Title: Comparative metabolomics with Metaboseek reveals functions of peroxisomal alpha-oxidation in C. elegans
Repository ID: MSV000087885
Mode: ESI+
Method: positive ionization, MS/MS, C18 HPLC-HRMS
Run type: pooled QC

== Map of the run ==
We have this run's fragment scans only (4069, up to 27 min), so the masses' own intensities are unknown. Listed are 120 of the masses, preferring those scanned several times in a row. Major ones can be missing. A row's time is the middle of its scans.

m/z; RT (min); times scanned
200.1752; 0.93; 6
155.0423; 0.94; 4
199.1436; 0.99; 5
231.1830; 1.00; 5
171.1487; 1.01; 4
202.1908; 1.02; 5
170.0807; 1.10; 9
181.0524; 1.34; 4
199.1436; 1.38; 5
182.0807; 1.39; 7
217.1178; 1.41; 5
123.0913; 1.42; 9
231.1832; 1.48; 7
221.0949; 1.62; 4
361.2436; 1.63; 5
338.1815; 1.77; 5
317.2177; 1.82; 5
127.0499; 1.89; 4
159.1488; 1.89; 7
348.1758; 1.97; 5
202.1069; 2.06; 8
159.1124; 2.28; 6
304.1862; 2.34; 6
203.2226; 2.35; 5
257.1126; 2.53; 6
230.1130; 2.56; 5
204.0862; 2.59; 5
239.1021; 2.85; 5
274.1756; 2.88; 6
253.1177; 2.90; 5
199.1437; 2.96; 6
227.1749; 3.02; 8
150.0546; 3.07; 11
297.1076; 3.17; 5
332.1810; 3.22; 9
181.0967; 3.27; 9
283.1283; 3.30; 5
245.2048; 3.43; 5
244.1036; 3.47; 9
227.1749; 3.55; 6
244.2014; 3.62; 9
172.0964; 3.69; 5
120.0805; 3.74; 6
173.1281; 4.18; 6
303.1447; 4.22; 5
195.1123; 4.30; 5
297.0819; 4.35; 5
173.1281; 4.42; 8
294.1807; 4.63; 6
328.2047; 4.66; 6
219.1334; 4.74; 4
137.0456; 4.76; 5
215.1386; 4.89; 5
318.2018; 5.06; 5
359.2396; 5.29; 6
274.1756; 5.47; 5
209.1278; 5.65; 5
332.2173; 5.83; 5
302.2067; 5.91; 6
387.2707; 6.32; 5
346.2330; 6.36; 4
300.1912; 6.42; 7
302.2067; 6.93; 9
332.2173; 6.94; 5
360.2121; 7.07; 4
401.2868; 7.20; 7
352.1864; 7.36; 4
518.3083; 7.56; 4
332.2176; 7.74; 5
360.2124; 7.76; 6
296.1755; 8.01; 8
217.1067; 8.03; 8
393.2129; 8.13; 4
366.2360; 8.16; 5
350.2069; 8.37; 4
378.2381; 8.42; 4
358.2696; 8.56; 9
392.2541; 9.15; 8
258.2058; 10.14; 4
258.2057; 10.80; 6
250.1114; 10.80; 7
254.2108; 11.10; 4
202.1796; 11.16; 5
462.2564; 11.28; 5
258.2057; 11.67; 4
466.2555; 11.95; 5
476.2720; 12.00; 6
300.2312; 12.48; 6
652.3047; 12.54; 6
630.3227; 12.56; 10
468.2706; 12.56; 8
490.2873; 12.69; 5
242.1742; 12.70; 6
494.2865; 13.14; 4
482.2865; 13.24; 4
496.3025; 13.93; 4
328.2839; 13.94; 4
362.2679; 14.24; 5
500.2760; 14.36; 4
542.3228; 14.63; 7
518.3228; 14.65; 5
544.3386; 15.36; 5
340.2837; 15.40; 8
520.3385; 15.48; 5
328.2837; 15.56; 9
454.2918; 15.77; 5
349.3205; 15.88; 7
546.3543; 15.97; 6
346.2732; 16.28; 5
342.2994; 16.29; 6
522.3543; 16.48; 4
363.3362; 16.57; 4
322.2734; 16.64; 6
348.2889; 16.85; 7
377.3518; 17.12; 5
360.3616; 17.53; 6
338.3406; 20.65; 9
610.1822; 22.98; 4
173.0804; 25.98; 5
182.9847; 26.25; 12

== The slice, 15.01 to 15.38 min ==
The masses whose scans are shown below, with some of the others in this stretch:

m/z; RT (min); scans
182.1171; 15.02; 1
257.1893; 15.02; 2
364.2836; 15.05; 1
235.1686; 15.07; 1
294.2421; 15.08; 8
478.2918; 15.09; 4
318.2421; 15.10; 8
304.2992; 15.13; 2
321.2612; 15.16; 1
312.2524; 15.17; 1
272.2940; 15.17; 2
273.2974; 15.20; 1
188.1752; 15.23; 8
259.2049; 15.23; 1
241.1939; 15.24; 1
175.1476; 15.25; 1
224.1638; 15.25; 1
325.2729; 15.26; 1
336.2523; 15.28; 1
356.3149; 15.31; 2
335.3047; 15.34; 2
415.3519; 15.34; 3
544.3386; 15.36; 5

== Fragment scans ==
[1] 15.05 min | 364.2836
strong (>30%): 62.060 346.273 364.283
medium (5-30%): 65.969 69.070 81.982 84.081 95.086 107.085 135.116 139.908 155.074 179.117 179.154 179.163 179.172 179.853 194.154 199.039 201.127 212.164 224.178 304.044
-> A weak lead: NAE 20:4;O, C22H37NO3, [M+H]+.
Peak assignments: 364.283 = C22H38NO3+ (precursor) | 346.273 = C22H36NO2+ (loss of H2O) | 212.164 = C12H22NO2+ (loss of C10H16O) | 194.154 = C12H20NO+ (loss of C10H18O2) | 135.116 = C10H15+ | 107.085 = C8H11+ | 95.086 = C7H11+ | 84.081 = C5H10N+ | 69.070 = C5H9+ | 62.060 = C2H8NO+

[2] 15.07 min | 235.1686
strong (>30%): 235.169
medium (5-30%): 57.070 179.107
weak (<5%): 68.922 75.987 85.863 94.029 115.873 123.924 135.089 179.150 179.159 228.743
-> [M+H]+ of C15H22O2; a weak lead is 3,5-Ditert-butyl-4-hydroxybenzaldehyde, CC(C)(C)c1cc(C=O)cc(C(C)(C)C)c1O or something close to it.
Possible structures for C15H22O2 [M+H]+ (probability): 3,5-Ditert-butyl-4-hydroxybenzaldehyde, CC(C)(C)c1cc(C=O)cc(C(C)(C)C)c1O, p=0.39 | 3,5-Di-tert-butylsalicylaldehyde, CC(C)(C)c1cc(C=O)c(O)c(C(C)(C)C)c1, p=0.08 | not listed, p=0.53
Peak assignments: 235.169 = C15H23O2+ (precursor) | 179.107 = C11H15O2+ (loss of C4H8) | 57.070 = C4H9+ (loss of C11H14O2)

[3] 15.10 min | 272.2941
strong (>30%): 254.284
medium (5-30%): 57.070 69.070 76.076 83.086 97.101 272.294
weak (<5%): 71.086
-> A weak lead: SPB 17:0;O, C17H37NO, [M+H]+.
Peak assignments: 272.294 = C17H38NO+ (precursor) | 254.284 = C17H36N+ (loss of H2O) | 97.101 = C7H13+ | 83.086 = C6H11+ | 76.076 = C3H10NO+ (loss of C14H28) | 71.086 = C5H11+ | 69.070 = C5H9+ | 57.070 = C4H9+

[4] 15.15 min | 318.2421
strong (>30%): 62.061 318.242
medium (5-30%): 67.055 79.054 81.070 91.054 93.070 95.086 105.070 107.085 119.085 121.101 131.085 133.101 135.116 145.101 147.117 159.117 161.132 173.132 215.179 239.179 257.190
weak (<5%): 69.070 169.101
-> Level 3: NAE 18:5 | C20H31NO2 | [M+H]+. Double-bond position and branching are not determined.
Peak assignments: 318.242 = C20H32NO2+ (precursor) | 257.190 = C18H25O+ (loss of C2H7NO) | 239.179 = C18H23+ | 215.179 = C16H23+ (loss of C4H9NO2) | 173.132 = C13H17+ (loss of C7H15NO2) | 169.101 = C13H13+ | 161.132 = C12H17+ (loss of C8H15NO2) | 159.117 = C12H15+ (loss of C8H17NO2) | 147.117 = C11H15+ (loss of C9H17NO2) | 145.101 = C11H13+ (loss of C9H19NO2) | 135.116 = C10H15+ (loss of C10H17NO2) | 133.101 = C10H13+ (loss of C10H19NO2) | 131.085 = C10H11+ (loss of C10H21NO2) | 121.101 = C9H13+ (loss of C11H19NO2) | 119.085 = C9H11+ (loss of C11H21NO2) | 107.085 = C8H11+ | 105.070 = C8H9+ | 95.086 = C7H11+ | 93.070 = C7H9+ | 91.054 = C7H7+ | 81.070 = C6H9+ | 79.054 = C6H7+ | 69.070 = C5H9+ | 67.055 = C5H7+ | 62.061 = C2H8NO+

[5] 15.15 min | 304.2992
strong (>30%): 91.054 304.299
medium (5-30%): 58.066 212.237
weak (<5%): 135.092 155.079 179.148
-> [M]+ of C21H38N; a weak lead is Benzododecinium, CCCCCCCCCCCC[N+](C)(C)Cc1ccccc1 or something close to it. The call may need more than this one scan.
Peak assignments: 304.299 = C21H38N+ (precursor) | 212.237 = C14H30N+ (loss of C7H8) | 91.054 = C7H7+ | 58.066 = C3H8N+

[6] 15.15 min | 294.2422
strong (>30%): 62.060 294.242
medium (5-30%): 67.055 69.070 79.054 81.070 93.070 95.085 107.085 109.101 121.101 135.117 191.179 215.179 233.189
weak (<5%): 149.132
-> Fragments are those of a N-acylethanolamine. Mass fits NAE 16:3, C18H31NO2, as [M+H]+.
Peak assignments: 294.242 = C18H32NO2+ (precursor) | 233.189 = C16H25O+ (loss of C2H7NO) | 215.179 = C16H23+ | 191.179 = C14H23+ (loss of C4H9NO2) | 149.132 = C11H17+ (loss of C7H15NO2) | 135.117 = C10H15+ (loss of C8H17NO2) | 121.101 = C9H13+ (loss of C9H19NO2) | 109.101 = C8H13+ (loss of C10H19NO2) | 107.085 = C8H11+ (loss of C10H21NO2) | 95.085 = C7H11+ (loss of C11H21NO2) | 93.070 = C7H9+ | 81.070 = C6H9+ | 79.054 = C6H7+ | 69.070 = C5H9+ | 67.055 = C5H7+ | 62.060 = C2H8NO+

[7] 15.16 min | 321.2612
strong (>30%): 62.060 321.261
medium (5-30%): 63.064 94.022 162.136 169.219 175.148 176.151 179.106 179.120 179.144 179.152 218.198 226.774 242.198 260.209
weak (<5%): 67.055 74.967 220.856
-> A weak lead: NAE 18:4, C20H33NO2, [M+H]+. The selected precursor is its M+1 isotope peak.

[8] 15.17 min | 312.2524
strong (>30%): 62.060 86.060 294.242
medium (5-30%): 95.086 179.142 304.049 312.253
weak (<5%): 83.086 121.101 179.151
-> A weak lead: NAE 16:2;O, C18H33NO3, [M+H]+.
Peak assignments: 312.253 = C18H34NO3+ (precursor) | 294.242 = C18H32NO2+ (loss of H2O) | 179.142 = C12H19O+ (loss of C6H15NO2) | 121.101 = C9H13+ (loss of C9H21NO3) | 95.086 = C7H11+ | 86.060 = C4H8NO+ | 83.086 = C6H11+ | 62.060 = C2H8NO+

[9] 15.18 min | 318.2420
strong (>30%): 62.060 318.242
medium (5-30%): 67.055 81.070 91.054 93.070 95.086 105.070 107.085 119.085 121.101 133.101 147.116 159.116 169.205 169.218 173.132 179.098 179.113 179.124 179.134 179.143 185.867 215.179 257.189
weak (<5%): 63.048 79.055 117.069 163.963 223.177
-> Fragments are those of a N-acylethanolamine. Mass fits NAE 18:5, C20H31NO2, as [M+H]+.
Peak assignments: 318.242 = C20H32NO2+ (precursor) | 257.189 = C18H25O+ (loss of C2H7NO) | 215.179 = C16H23+ (loss of C4H9NO2) | 179.143 = C12H19O+ (loss of C8H13NO) | 173.132 = C13H17+ (loss of C7H15NO2) | 159.116 = C12H15+ (loss of C8H17NO2) | 147.116 = C11H15+ (loss of C9H17NO2) | 133.101 = C10H13+ (loss of C10H19NO2) | 121.101 = C9H13+ (loss of C11H19NO2) | 119.085 = C9H11+ (loss of C11H21NO2) | 117.069 = C9H9+ | 107.085 = C8H11+ | 105.070 = C8H9+ | 95.086 = C7H11+ | 93.070 = C7H9+ | 91.054 = C7H7+ | 81.070 = C6H9+ | 79.055 = C6H7+ | 67.055 = C5H7+ | 62.060 = C2H8NO+

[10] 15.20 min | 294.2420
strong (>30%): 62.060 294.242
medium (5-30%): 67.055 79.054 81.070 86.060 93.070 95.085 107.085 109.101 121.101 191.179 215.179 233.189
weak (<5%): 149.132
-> NAE 16:3, C18H31NO2, [M+H]+; N-acylethanolamine by its class-specific fragments.
Peak assignments: 294.242 = C18H32NO2+ (precursor) | 233.189 = C16H25O+ (loss of C2H7NO) | 215.179 = C16H23+ | 191.179 = C14H23+ (loss of C4H9NO2) | 149.132 = C11H17+ (loss of C7H15NO2) | 121.101 = C9H13+ (loss of C9H19NO2) | 109.101 = C8H13+ (loss of C10H19NO2) | 107.085 = C8H11+ (loss of C10H21NO2) | 95.085 = C7H11+ (loss of C11H21NO2) | 93.070 = C7H9+ | 86.060 = C4H8NO+ | 81.070 = C6H9+ | 79.054 = C6H7+ | 67.055 = C5H7+ | 62.060 = C2H8NO+

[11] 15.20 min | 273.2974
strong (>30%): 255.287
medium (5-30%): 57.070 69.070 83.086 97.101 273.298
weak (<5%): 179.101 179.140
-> The ion is C17H38NO+. The selected precursor is its M+1 isotope peak.

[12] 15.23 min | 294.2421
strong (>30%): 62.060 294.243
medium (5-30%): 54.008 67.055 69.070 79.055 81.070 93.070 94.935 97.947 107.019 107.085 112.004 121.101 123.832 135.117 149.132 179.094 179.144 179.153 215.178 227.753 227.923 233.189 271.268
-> Fragments are those of a N-acylethanolamine. Mass fits NAE 16:3, C18H31NO2, as [M+H]+.
Peak assignments: 294.243 = C18H32NO2+ (precursor) | 233.189 = C16H25O+ (loss of C2H7NO) | 215.178 = C16H23+ | 179.144 = C12H19O+ (loss of C6H13NO) | 149.132 = C11H17+ (loss of C7H15NO2) | 135.117 = C10H15+ (loss of C8H17NO2) | 121.101 = C9H13+ (loss of C9H19NO2) | 107.085 = C8H11+ (loss of C10H21NO2) | 93.070 = C7H9+ | 81.070 = C6H9+ | 79.055 = C6H7+ | 69.070 = C5H9+ | 67.055 = C5H7+ | 62.060 = C2H8NO+

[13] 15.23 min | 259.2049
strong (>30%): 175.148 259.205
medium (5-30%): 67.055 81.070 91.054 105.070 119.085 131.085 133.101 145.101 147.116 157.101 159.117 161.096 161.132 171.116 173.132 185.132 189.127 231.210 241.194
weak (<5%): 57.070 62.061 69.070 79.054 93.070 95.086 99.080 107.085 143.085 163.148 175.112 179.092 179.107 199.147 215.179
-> The ion is C18H27O+. Likely class: Fatty Acyls.
Peak assignments: 259.205 = C18H27O+ (precursor) | 241.194 = C18H25+ (loss of H2O) | 231.210 = C17H27+ (loss of CO) | 215.179 = C16H23+ (loss of C2H4O) | 199.147 = C15H19+ (loss of C3H8O) | 189.127 = C13H17O+ (loss of C5H10) | 185.132 = C14H17+ (loss of C4H10O) | 175.148 = C13H19+ (loss of C5H8O) | 175.112 = C12H15O+ (loss of C6H12) | 173.132 = C13H17+ (loss of C5H10O) | 171.116 = C13H15+ (loss of C5H12O) | 163.148 = C12H19+ (loss of C6H8O) | 161.132 = C12H17+ (loss of C6H10O) | 161.096 = C11H13O+ (loss of C7H14) | 159.117 = C12H15+ (loss of C6H12O) | 157.101 = C12H13+ (loss of C6H14O) | 147.116 = C11H15+ (loss of C7H12O) | 145.101 = C11H13+ (loss of C7H14O) | 143.085 = C11H11+ (loss of C7H16O) | 133.101 = C10H13+ (loss of C8H14O) | 131.085 = C10H11+ (loss of C8H16O) | 119.085 = C9H11+ (loss of C9H16O) | 107.085 = C8H11+ (loss of C10H16O) | 105.070 = C8H9+ (loss of C10H18O) | 99.080 = C6H11O+ (loss of C12H16) | 95.086 = C7H11+ (loss of C11H16O) | 93.070 = C7H9+ (loss of C11H18O) | 91.054 = C7H7+ (loss of C11H20O) | 81.070 = C6H9+ (loss of C12H18O) | 79.054 = C6H7+ (loss of C12H20O) | 69.070 = C5H9+ (loss of C13H18O) | 67.055 = C5H7+ (loss of C13H20O) | 57.070 = C4H9+

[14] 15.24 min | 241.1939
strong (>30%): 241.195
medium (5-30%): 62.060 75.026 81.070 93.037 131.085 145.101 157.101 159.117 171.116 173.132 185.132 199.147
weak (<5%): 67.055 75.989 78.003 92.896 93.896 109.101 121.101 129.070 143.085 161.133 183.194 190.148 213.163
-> The ion is C18H25+.
Peak assignments: 241.195 = C18H25+ (precursor) | 213.163 = C16H21+ (loss of C2H4) | 199.147 = C15H19+ (loss of C3H6) | 185.132 = C14H17+ (loss of C4H8) | 173.132 = C13H17+ (loss of C5H8) | 171.116 = C13H15+ (loss of C5H10) | 161.133 = C12H17+ (loss of C6H8) | 159.117 = C12H15+ (loss of C6H10) | 157.101 = C12H13+ (loss of C6H12) | 145.101 = C11H13+ (loss of C7H12) | 143.085 = C11H11+ (loss of C7H14) | 131.085 = C10H11+ (loss of C8H14) | 129.070 = C10H9+ (loss of C8H16) | 121.101 = C9H13+ (loss of C9H12) | 109.101 = C8H13+ (loss of C10H12) | 81.070 = C6H9+ (loss of C12H16) | 67.055 = C5H7+ (loss of C13H18)

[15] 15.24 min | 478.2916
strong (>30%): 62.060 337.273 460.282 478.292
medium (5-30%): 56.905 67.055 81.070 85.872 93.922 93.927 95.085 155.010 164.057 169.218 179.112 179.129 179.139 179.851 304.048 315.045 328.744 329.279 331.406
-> Lipid: LPE 18:2 (C23H44NO7P, [M+H]+).
Peak assignments: 478.292 = C23H45NO7P+ (precursor) | 460.282 = C23H43NO6P+ (loss of H2O) | 337.273 = C21H37O3+ (loss of C2H8NO4P) | 179.129 = C11H17NO+• | 155.010 = C3H8O5P+ | 95.085 = C7H11+ | 81.070 = C6H9+ | 67.055 = C5H7+ | 62.060 = C2H8NO+

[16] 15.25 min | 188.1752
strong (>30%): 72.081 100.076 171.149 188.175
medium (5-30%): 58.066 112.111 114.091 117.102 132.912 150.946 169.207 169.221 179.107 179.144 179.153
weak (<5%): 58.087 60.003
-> Putatively N1-Acetylspermidine (C9H21N3O, [M+H]+): CC(=O)NCCCNCCCCN. Belongs to Carboximidic acids and derivatives.
Peak assignments: 188.175 = C9H22N3O+ (precursor) | 171.149 = C9H19N2O+ (loss of NH3) | 117.102 = C5H13N2O+ (loss of C4H9N) | 114.091 = C6H12NO+ (loss of C3H10N2) | 112.111 = C7H14N+ (loss of C2H8N2O) | 100.076 = C5H10NO+ (loss of C4H12N2) | 72.081 = C4H10N+ (loss of C5H12N2O) | 58.066 = C3H8N+ (loss of C6H14N2O)

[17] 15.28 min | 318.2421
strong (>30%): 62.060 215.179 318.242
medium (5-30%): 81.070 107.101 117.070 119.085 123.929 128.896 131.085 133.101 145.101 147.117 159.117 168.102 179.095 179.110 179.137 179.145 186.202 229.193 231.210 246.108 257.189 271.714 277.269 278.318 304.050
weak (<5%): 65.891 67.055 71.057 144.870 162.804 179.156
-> Lipid: NAE 18:5 (C20H31NO2, [M+H]+).
Peak assignments: 318.242 = C20H32NO2+ (precursor) | 257.189 = C18H25O+ (loss of C2H7NO) | 231.210 = C17H27+ (loss of C3H5NO2) | 215.179 = C16H23+ (loss of C4H9NO2) | 168.102 = C9H14NO2+ (loss of C11H18) | 159.117 = C12H15+ (loss of C8H17NO2) | 147.117 = C11H15+ (loss of C9H17NO2) | 145.101 = C11H13+ (loss of C9H19NO2) | 133.101 = C10H13+ (loss of C10H19NO2) | 131.085 = C10H11+ (loss of C10H21NO2) | 119.085 = C9H11+ (loss of C11H21NO2) | 117.070 = C9H9+ | 81.070 = C6H9+ | 67.055 = C5H7+ | 62.060 = C2H8NO+

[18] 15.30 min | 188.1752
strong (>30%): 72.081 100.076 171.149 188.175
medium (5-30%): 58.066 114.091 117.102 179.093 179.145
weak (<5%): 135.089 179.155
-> Level 2: N1-Acetylspermidine | C9H21N3O | [M+H]+ | CC(=O)NCCCNCCCCN.
Peak assignments: 188.175 = C9H22N3O+ (precursor) | 171.149 = C9H19N2O+ (loss of NH3) | 117.102 = C5H13N2O+ (loss of C4H9N) | 114.091 = C6H12NO+ (loss of C3H10N2) | 100.076 = C5H10NO+ (loss of C4H12N2) | 72.081 = C4H10N+ (loss of C5H12N2O) | 58.066 = C3H8N+ (loss of C6H14N2O)

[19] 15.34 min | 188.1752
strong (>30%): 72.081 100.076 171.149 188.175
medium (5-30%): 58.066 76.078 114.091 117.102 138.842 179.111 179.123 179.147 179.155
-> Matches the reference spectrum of N1-Acetylspermidine. Formula C9H21N3O, ion [M+H]+, structure C(CCCN)NCCCNC(C)=O. (Organic acids and derivatives > Carboximidic acids and derivatives).
Peak assignments: 188.175 = C9H22N3O+ (precursor) | 171.149 = C9H19N2O+ (loss of NH3) | 117.102 = C5H13N2O+ (loss of C4H9N) | 114.091 = C6H12NO+ (loss of C3H10N2) | 100.076 = C5H10NO+ (loss of C4H12N2) | 72.081 = C4H10N+ (loss of C5H12N2O) | 58.066 = C3H8N+ (loss of C6H14N2O)

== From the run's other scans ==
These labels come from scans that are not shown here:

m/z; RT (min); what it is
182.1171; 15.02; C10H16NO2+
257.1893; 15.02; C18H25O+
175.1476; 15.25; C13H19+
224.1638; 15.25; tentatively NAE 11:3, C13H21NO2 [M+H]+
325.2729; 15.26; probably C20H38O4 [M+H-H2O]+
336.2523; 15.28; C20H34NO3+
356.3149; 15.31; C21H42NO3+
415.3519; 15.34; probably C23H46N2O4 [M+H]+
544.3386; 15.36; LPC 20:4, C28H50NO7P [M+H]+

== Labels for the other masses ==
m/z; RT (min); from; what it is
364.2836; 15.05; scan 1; tentatively NAE 20:4;O, C22H37NO3 [M+H]+
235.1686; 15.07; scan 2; tentatively 3,5-Ditert-butyl-4-hydroxybenzaldehyde or an isomer, C15H22O2 [M+H]+, usually a lab contaminant
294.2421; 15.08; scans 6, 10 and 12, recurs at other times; NAE 16:3, C18H31NO2 [M+H]+ (perhaps background, or a peak's tail)
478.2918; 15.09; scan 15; LPE 18:2, C23H44NO7P [M+H]+
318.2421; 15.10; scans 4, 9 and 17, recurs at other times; NAE 18:5, C20H31NO2 [M+H]+ (perhaps background, or a peak's tail)
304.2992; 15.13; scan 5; tentatively Benzododecinium or an isomer, C21H38N [M]+, usually a lab contaminant
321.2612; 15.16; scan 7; perhaps an isotope peak of C20H34NO2+
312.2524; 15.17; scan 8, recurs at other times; tentatively NAE 16:2;O, C18H33NO3 [M+H]+ (perhaps background, or a peak's tail)
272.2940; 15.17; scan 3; tentatively SPB 17:0;O, C17H37NO [M+H]+
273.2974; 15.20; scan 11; perhaps an isotope peak of C17H38NO+
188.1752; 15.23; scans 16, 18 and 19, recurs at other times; putatively N1-Acetylspermidine, C9H21N3O [M+H]+ (perhaps background, or a peak's tail)
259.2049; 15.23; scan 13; C18H27O+
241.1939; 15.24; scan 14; C18H25+
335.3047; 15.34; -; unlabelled